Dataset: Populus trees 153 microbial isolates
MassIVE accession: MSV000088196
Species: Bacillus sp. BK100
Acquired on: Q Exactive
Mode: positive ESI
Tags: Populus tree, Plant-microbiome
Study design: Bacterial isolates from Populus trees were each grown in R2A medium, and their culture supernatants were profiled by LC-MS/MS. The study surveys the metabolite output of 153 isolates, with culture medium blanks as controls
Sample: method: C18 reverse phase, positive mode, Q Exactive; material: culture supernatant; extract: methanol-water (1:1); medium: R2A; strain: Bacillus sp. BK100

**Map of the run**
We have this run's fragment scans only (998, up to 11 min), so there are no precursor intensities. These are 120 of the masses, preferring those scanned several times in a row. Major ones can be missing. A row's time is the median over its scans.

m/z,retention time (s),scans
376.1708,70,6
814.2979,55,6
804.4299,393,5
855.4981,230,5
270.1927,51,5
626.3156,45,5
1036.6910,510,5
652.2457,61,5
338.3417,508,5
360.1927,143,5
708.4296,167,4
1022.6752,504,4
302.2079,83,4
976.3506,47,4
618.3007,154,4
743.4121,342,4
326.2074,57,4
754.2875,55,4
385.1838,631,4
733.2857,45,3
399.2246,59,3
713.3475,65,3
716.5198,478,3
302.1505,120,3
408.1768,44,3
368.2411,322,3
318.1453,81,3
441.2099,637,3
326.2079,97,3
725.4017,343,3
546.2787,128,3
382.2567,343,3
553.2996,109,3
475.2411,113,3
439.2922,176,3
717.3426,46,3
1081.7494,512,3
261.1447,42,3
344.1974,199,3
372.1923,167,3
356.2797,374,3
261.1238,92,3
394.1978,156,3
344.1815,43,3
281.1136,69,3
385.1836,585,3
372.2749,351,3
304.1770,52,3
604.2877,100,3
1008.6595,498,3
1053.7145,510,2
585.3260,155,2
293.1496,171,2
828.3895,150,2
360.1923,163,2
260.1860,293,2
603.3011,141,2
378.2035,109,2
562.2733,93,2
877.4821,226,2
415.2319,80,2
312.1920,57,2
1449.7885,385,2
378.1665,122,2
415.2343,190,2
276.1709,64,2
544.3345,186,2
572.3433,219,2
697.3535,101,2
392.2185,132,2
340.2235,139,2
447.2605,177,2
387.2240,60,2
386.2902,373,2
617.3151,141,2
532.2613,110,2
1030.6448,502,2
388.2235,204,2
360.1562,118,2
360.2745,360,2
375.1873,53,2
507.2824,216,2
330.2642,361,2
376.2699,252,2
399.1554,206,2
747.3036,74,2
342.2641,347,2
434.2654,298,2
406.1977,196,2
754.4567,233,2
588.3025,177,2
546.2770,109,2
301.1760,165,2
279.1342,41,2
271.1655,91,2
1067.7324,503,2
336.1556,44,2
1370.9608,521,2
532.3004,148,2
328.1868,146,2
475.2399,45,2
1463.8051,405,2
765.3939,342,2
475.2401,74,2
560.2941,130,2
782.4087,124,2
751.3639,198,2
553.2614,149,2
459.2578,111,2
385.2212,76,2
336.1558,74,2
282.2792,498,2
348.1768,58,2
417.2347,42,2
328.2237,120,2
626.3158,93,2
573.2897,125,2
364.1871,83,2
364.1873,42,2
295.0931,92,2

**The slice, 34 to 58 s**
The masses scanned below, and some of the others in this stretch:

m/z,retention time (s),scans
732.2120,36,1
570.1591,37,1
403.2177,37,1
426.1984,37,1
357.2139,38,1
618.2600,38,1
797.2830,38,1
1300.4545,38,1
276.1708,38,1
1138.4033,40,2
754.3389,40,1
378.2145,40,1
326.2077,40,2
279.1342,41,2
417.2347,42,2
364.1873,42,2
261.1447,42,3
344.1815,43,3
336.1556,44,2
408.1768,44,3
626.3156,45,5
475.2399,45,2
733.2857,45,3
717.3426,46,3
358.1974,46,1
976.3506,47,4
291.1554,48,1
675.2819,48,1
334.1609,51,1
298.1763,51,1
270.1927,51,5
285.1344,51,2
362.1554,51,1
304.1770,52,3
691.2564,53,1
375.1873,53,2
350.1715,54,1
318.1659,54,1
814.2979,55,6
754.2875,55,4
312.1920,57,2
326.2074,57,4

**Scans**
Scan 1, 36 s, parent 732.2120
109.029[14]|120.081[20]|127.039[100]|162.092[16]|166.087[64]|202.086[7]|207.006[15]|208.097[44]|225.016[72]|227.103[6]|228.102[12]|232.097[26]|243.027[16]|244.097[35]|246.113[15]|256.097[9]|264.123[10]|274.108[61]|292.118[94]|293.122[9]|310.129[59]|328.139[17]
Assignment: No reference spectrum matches. Tentative formulas, best first: C32H39NNaO17+ 0.09. Small ions: 166.087 C9H12NO2+, 127.039 C6H7O3+, 109.029 C6H5O2+.

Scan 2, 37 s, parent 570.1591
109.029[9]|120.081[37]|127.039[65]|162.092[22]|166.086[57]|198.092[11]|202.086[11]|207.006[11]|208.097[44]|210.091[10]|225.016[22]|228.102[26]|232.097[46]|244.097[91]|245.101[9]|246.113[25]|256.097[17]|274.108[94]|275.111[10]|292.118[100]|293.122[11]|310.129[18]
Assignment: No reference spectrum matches. Tentative formulas, best first: C26H29NNaO12+ 0.40. Small ions: 166.086 C9H12NO2+, 127.039 C6H7O3+, 109.029 C6H5O2+.

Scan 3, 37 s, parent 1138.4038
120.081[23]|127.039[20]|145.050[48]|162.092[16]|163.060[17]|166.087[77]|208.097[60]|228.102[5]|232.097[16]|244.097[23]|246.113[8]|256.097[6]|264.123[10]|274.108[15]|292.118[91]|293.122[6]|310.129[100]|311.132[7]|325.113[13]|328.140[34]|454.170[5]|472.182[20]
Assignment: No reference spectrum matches. Formula: undetermined. Small ions: 166.087 C9H12NO2+, 163.060 C6H11O5+, 145.050 C6H9O4+, 127.039 C6H7O3+.

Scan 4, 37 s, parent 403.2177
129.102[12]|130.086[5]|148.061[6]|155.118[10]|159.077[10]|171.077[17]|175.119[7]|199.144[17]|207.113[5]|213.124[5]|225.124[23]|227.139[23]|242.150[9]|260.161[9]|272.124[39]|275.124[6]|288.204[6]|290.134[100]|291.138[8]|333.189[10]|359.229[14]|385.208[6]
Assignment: Likely formula C17H30N4O7 ([M+H]+, ion C17H31N4O7+). (p = 0.92)

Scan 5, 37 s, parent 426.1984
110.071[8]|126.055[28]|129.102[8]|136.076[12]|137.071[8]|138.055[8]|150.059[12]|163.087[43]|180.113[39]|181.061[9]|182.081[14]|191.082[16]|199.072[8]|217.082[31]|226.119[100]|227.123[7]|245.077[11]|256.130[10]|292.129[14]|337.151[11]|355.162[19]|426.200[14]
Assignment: Ion formula probably C18H28N5O7+. (p = 0.77)

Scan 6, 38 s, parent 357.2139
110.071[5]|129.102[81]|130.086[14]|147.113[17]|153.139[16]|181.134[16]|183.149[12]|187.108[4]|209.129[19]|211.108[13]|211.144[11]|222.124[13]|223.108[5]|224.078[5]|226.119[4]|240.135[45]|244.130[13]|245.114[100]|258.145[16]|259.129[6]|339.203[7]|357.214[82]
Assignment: Fragment formulas: 258.145 C11H20N3O4+, 245.114 C10H17N2O5+, 240.135 C11H18N3O3+, 209.129 C11H17N2O2+, 153.139 C9H17N2+, 147.113 C6H15N2O2+. Likely formula C16H28N4O5 ([M+H]+, ion C16H29N4O5+). (p = 0.71)

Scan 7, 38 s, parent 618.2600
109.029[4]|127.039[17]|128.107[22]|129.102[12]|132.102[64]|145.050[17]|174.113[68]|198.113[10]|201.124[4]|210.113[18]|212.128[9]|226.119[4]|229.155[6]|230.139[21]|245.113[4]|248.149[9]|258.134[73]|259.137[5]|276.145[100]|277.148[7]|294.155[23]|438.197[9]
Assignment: Likely formula C24H43NO17 ([M+H]+, ion C24H44NO17+). (p = 0.94)

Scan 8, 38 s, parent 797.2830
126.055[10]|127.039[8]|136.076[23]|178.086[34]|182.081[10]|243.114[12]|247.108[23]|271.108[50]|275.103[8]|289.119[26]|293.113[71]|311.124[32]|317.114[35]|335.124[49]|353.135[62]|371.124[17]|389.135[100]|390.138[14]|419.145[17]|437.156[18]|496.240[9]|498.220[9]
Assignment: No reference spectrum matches. Formula: undetermined. Small ions: 136.076 C8H10NO+, 127.039 C6H7O3+, 126.055 C6H8NO2+.

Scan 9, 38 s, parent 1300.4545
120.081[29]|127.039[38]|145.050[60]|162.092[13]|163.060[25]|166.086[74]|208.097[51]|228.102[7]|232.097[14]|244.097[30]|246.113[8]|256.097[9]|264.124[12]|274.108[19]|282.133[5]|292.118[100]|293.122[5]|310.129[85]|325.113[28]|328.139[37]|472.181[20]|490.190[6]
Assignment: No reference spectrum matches. Formula: undetermined. Small ions: 166.086 C9H12NO2+, 163.060 C6H11O5+, 145.050 C6H9O4+, 127.039 C6H7O3+.

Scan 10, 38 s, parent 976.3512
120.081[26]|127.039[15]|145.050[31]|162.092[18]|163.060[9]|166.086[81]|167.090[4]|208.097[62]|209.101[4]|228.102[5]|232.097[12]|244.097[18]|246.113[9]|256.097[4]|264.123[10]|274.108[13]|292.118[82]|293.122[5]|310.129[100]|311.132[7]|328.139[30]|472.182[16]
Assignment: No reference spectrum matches. Formula: undetermined. Small ions: 166.086 C9H12NO2+, 163.060 C6H11O5+, 145.050 C6H9O4+, 127.039 C6H7O3+.

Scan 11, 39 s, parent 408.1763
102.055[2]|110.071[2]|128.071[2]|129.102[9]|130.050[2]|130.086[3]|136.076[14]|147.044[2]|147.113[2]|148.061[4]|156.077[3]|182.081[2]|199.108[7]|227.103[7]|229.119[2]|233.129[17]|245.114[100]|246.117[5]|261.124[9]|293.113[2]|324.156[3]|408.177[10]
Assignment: Fragment formulas: 261.124 C14H17N2O3+, 245.114 C10H17N2O5+, 233.129 C13H17N2O2+, 227.103 C10H15N2O4+, 199.108 C9H15N2O3+, 136.076 C8H10NO+. [M+H]+ of C19H25N3O7; a weak lead is Tyr-Pro-Glu, NC(Cc1ccc(O)cc1)C(=O)N1CCCC1C(=O)NC(CCC(=O)O)C(=O)O or something close to it. (p = 0.52).
Candidates for C19H25N3O7 [M+H]+, with the chance of each:
34% Tyr-Pro-Glu, NC(Cc1ccc(O)cc1)C(=O)N1CCCC1C(=O)NC(CCC(=O)O)C(=O)O
66% something else

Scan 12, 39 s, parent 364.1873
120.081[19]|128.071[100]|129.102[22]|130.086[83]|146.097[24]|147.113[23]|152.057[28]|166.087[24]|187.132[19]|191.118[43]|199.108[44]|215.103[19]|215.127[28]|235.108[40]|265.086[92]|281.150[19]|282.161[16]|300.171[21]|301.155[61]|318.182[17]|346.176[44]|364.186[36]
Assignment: Ion formula probably C18H26N3O5+. This scan alone may not settle the call. (p = 0.76).
Candidates for C18H25N3O5 [M+H]+, with the chance of each:
18% Libenzapril, NCCCCC(NC1CCc2ccccc2N(CC(=O)O)C1=O)C(=O)O
82% something else

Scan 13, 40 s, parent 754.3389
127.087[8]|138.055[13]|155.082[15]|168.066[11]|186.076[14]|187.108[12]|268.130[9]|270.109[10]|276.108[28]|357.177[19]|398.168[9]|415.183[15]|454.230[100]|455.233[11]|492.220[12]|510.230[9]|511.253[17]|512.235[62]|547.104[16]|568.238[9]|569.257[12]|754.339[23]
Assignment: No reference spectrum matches. Formula: undetermined. Small ions: 168.066 C8H10NO3+, 155.082 C7H11N2O2+, 138.055 C7H8NO2+, 127.087 C6H11N2O+.

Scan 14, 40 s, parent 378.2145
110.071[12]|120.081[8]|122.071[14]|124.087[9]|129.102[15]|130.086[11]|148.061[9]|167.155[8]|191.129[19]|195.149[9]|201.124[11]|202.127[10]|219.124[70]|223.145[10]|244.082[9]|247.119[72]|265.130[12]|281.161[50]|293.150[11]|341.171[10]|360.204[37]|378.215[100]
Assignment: Assigned product ions: 247.119 C12H15N4O2+, 219.124 C11H15N4O+. Ion formula probably C18H28N5O4+. (p = 0.89)

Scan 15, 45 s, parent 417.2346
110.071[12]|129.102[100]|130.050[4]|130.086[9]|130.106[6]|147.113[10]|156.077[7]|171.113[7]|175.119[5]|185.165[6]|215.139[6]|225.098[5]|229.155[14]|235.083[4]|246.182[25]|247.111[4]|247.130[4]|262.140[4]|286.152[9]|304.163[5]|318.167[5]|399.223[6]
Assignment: Likely formula C18H32N4O7 ([M+H]+, ion C18H33N4O7+). (p = 0.98)

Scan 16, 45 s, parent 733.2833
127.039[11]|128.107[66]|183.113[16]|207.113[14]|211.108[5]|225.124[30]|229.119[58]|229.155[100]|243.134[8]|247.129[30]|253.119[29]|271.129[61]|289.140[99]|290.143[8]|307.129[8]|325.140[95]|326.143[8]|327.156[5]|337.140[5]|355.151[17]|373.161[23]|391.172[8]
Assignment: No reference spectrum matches. Tentative formulas, best first: C35H45N2O15+ 0.08. Small ions: 128.107 C7H14NO+, 127.039 C6H7O3+.

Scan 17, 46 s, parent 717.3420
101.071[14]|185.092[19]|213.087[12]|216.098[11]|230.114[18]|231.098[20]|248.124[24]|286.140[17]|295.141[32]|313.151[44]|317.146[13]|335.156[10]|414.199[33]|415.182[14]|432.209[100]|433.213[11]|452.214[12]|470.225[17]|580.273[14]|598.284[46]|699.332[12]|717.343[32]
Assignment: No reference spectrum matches. Formula: undetermined. Losses from the precursor: H2O to 699.332. Small ions: 101.071 C4H9N2O+.

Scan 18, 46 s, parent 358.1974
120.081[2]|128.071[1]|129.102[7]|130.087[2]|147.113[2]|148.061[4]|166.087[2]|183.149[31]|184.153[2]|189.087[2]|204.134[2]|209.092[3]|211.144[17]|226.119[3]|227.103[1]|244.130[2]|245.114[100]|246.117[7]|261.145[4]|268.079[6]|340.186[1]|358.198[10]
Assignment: [M+H]+ of C16H27N3O6; a weak lead is Ile-Pro-Glu, CCC(C)C(N)C(=O)N1CCCC1C(=O)NC(CCC(=O)O)C(=O)O or something close to it. (p = 0.52).
Candidates for C16H27N3O6 [M+H]+, with the chance of each:
16% Ile-Pro-Glu, CCC(C)C(N)C(=O)N1CCCC1C(=O)NC(CCC(=O)O)C(=O)O
10% Leu-Pro-Glu, CC(C)CC(N)C(=O)N1CCCC1C(=O)NC(CCC(=O)O)C(=O)O
74% something else

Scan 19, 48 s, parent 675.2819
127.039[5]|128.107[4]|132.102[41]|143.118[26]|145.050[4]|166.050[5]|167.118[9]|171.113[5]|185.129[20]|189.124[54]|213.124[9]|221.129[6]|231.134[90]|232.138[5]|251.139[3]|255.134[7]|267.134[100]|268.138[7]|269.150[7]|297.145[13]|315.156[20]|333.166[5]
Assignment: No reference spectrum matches. Formula: undetermined. Small ions: 171.113 C8H15N2O2+, 167.118 C9H15N2O+, 143.118 C7H15N2O+, 132.102 C6H14NO2+, 127.039 C6H7O3+.

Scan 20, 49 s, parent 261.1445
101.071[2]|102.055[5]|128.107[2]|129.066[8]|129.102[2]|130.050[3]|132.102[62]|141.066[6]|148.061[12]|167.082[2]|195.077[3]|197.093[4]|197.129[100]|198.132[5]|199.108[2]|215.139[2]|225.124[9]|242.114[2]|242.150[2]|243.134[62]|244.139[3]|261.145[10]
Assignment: [M+H]+ of C11H20N2O5; a weak lead is Glu-Leu, CC(C)CC(NC(=O)C(N)CCC(=O)O)C(=O)O or something close to it. (p = 0.50). Likely class: Carboxylic acids and derivatives.
Candidates for C11H20N2O5 [M+H]+, with the chance of each:
34% Glu-Leu, CC(C)CC(NC(=O)C(N)CCC(=O)O)C(=O)O
5% glutamylisoleucine, CCC(C)C(NC(=O)C(N)CCC(=O)O)C(=O)O
61% something else

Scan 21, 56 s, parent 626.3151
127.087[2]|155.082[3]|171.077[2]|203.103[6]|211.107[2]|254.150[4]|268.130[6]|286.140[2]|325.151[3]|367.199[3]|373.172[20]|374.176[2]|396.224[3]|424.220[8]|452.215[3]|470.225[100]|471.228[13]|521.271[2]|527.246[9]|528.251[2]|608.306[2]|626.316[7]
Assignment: Likely formula C27H43N7O10 ([M+H]+, ion C27H44N7O10+). (p = 0.83). Likely class: Polypeptides.
Candidates for C27H43N7O10 [M+H]+, with the chance of each:
18% CC(C)C(N)C(=O)NCC(=O)N1CCCC1C(=O)N1CC(O)CC1C(=O)NCC(=O)N1CCCC1C(=O)NC(CO)C(=O)O (in silico)
82% something else

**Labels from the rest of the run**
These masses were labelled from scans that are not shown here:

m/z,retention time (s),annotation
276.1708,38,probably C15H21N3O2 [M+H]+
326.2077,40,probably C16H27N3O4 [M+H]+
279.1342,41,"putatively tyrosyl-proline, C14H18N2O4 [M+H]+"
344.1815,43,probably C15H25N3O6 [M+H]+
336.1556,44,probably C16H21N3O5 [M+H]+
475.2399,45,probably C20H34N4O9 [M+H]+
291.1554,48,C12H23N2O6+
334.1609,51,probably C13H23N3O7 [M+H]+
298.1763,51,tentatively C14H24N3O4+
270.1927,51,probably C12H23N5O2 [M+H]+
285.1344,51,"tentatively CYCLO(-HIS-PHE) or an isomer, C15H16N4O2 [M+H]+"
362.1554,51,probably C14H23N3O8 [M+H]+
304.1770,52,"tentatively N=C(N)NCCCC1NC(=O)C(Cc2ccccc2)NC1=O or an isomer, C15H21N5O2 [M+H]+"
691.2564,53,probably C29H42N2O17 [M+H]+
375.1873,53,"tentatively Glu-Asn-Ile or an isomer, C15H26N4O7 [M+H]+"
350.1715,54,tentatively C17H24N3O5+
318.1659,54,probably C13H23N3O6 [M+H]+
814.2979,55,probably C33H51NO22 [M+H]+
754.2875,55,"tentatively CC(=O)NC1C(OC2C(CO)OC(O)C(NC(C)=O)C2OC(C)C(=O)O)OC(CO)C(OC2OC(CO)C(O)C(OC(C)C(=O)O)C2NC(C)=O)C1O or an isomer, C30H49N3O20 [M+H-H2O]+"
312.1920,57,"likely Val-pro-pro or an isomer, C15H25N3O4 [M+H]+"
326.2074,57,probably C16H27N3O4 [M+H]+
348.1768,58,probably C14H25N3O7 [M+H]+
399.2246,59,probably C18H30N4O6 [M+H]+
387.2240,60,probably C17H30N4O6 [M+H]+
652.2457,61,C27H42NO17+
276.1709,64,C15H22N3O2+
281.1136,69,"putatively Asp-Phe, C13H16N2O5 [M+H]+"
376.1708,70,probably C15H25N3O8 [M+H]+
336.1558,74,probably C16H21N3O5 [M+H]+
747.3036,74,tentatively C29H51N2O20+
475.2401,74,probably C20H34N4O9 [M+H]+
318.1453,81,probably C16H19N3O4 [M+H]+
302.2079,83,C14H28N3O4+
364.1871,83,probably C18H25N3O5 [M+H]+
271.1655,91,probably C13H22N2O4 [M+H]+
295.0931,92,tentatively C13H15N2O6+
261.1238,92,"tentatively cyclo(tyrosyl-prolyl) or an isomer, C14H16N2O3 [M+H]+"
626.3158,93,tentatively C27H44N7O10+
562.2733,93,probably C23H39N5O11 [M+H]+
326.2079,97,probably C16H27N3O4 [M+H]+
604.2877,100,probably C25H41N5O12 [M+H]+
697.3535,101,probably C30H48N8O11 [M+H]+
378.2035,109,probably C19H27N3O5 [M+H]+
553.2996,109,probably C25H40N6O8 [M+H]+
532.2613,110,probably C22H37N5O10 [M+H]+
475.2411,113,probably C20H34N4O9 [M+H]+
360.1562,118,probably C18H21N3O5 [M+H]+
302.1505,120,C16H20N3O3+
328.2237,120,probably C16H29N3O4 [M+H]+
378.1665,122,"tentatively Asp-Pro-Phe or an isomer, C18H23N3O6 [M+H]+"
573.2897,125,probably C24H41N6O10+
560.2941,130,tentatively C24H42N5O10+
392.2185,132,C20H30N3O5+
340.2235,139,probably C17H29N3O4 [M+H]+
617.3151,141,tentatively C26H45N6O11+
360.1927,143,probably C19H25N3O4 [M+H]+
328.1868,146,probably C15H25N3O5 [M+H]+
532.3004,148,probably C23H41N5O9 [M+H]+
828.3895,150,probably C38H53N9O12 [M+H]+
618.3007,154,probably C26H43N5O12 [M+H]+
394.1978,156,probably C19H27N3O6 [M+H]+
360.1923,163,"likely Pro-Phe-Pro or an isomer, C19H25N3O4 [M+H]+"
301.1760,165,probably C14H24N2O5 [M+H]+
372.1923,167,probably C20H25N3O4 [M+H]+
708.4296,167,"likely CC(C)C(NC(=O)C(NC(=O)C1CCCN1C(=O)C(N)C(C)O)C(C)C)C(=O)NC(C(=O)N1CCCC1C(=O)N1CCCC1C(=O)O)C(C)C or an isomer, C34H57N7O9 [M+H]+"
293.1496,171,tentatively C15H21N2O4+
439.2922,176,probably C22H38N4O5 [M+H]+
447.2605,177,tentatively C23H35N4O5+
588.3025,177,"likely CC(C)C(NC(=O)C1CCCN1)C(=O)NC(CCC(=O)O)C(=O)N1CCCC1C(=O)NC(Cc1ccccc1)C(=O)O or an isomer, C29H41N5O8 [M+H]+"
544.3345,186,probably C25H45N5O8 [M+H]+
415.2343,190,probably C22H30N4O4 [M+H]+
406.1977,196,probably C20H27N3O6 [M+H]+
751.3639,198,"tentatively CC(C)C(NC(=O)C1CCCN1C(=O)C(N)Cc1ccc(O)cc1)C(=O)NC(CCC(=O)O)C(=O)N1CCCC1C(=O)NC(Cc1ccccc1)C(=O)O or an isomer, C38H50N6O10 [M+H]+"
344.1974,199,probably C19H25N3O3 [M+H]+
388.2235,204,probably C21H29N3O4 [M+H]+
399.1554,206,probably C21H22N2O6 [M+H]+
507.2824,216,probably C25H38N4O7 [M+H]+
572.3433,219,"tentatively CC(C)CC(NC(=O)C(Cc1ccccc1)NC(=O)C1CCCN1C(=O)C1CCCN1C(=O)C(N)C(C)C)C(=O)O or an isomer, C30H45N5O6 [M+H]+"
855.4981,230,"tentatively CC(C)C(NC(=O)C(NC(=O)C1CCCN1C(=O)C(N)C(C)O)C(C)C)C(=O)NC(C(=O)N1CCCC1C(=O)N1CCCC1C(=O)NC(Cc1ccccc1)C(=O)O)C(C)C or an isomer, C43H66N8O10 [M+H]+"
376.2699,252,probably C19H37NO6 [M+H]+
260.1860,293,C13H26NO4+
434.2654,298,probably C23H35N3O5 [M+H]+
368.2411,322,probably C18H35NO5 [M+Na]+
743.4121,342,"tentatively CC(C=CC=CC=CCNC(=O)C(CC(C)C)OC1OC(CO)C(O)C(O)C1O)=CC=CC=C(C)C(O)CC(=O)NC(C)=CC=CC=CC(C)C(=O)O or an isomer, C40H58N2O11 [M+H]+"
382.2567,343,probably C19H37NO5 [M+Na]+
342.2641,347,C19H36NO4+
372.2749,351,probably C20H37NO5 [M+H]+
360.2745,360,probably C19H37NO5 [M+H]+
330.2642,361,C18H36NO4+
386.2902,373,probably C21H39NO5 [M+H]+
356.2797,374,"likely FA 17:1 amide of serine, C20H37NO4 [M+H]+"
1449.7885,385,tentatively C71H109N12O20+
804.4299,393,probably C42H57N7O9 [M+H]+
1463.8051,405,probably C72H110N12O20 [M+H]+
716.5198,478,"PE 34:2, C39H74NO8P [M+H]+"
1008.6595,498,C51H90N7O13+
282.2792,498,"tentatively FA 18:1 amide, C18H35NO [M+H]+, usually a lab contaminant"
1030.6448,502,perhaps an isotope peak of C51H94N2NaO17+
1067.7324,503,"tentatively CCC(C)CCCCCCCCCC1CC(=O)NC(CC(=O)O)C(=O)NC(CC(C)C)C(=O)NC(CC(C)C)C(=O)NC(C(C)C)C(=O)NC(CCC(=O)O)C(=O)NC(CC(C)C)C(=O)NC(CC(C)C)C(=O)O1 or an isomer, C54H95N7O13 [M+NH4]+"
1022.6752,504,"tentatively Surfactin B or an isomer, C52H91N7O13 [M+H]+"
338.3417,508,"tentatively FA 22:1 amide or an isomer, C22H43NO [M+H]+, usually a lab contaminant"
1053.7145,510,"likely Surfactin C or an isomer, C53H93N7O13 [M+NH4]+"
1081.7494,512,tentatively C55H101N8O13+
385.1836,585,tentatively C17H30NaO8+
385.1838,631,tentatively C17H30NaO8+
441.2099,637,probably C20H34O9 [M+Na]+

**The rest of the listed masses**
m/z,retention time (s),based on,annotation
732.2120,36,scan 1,unassigned
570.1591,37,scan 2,unassigned
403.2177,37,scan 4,probably C17H30N4O7 [M+H]+
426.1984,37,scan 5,tentatively C18H28N5O7+
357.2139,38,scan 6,probably C16H28N4O5 [M+H]+
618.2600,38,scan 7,probably C24H43NO17 [M+H]+
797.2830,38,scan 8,unassigned
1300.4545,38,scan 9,unassigned
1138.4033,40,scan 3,unassigned
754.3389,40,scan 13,unassigned
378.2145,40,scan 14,tentatively C18H28N5O4+
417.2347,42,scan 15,probably C18H32N4O7 [M+H]+
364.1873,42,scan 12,tentatively C18H26N3O5+
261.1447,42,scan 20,"tentatively Glu-Leu or an isomer, C11H20N2O5 [M+H]+"
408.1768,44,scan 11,"tentatively Tyr-Pro-Glu or an isomer, C19H25N3O7 [M+H]+"
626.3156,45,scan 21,probably C27H43N7O10 [M+H]+
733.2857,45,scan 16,unassigned
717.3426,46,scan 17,unassigned
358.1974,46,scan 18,"tentatively Ile-Pro-Glu or an isomer, C16H27N3O6 [M+H]+"
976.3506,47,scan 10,unassigned
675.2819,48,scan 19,unassigned
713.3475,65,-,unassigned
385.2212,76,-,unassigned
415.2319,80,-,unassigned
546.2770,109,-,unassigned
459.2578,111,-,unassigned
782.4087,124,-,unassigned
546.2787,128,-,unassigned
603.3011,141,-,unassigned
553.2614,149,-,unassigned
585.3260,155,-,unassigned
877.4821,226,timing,probably [M+Na]+ of the molecule that gives 855.4981 (C43H66N8O10)
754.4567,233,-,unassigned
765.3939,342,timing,probably [M+Na]+ of the molecule that gives 743.4121 (C40H58N2O11)
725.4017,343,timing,probably [M+H-H2O]+ of the molecule that gives 743.4121 (C40H58N2O11)
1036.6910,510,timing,probably [M+H]+ of the molecule that gives 1053.7145 (likely Surfactin C or an isomer)
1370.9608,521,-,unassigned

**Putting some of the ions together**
- At 230 s, 2 masses probably come from one molecule, tentatively CC(C)C(NC(=O)C(NC(=O)C1CCCN1C(=O)C(N)C(C)O)C(C)C)C(=O)NC(C(=O)N1CCCC1C(=O)N1CCCC1C(=O)NC(Cc1ccccc1)C(=O)O)C(C)C or an isomer (C43H66N8O10): 855.4981 [M+H]+ and 877.4821 [M+Na]+.
- At 342 s, 3 masses probably come from one molecule, tentatively CC(C=CC=CC=CCNC(=O)C(CC(C)C)OC1OC(CO)C(O)C(O)C1O)=CC=CC=C(C)C(O)CC(=O)NC(C)=CC=CC=CC(C)C(=O)O or an isomer (C40H58N2O11): 743.4121 [M+H]+, 765.3939 [M+Na]+ and 725.4017 [M+H-H2O]+.
- At 510 s, 2 masses probably come from one molecule, likely Surfactin C or an isomer (C53H93N7O13): 1053.7145 [M+NH4]+ and 1036.6910 [M+H]+.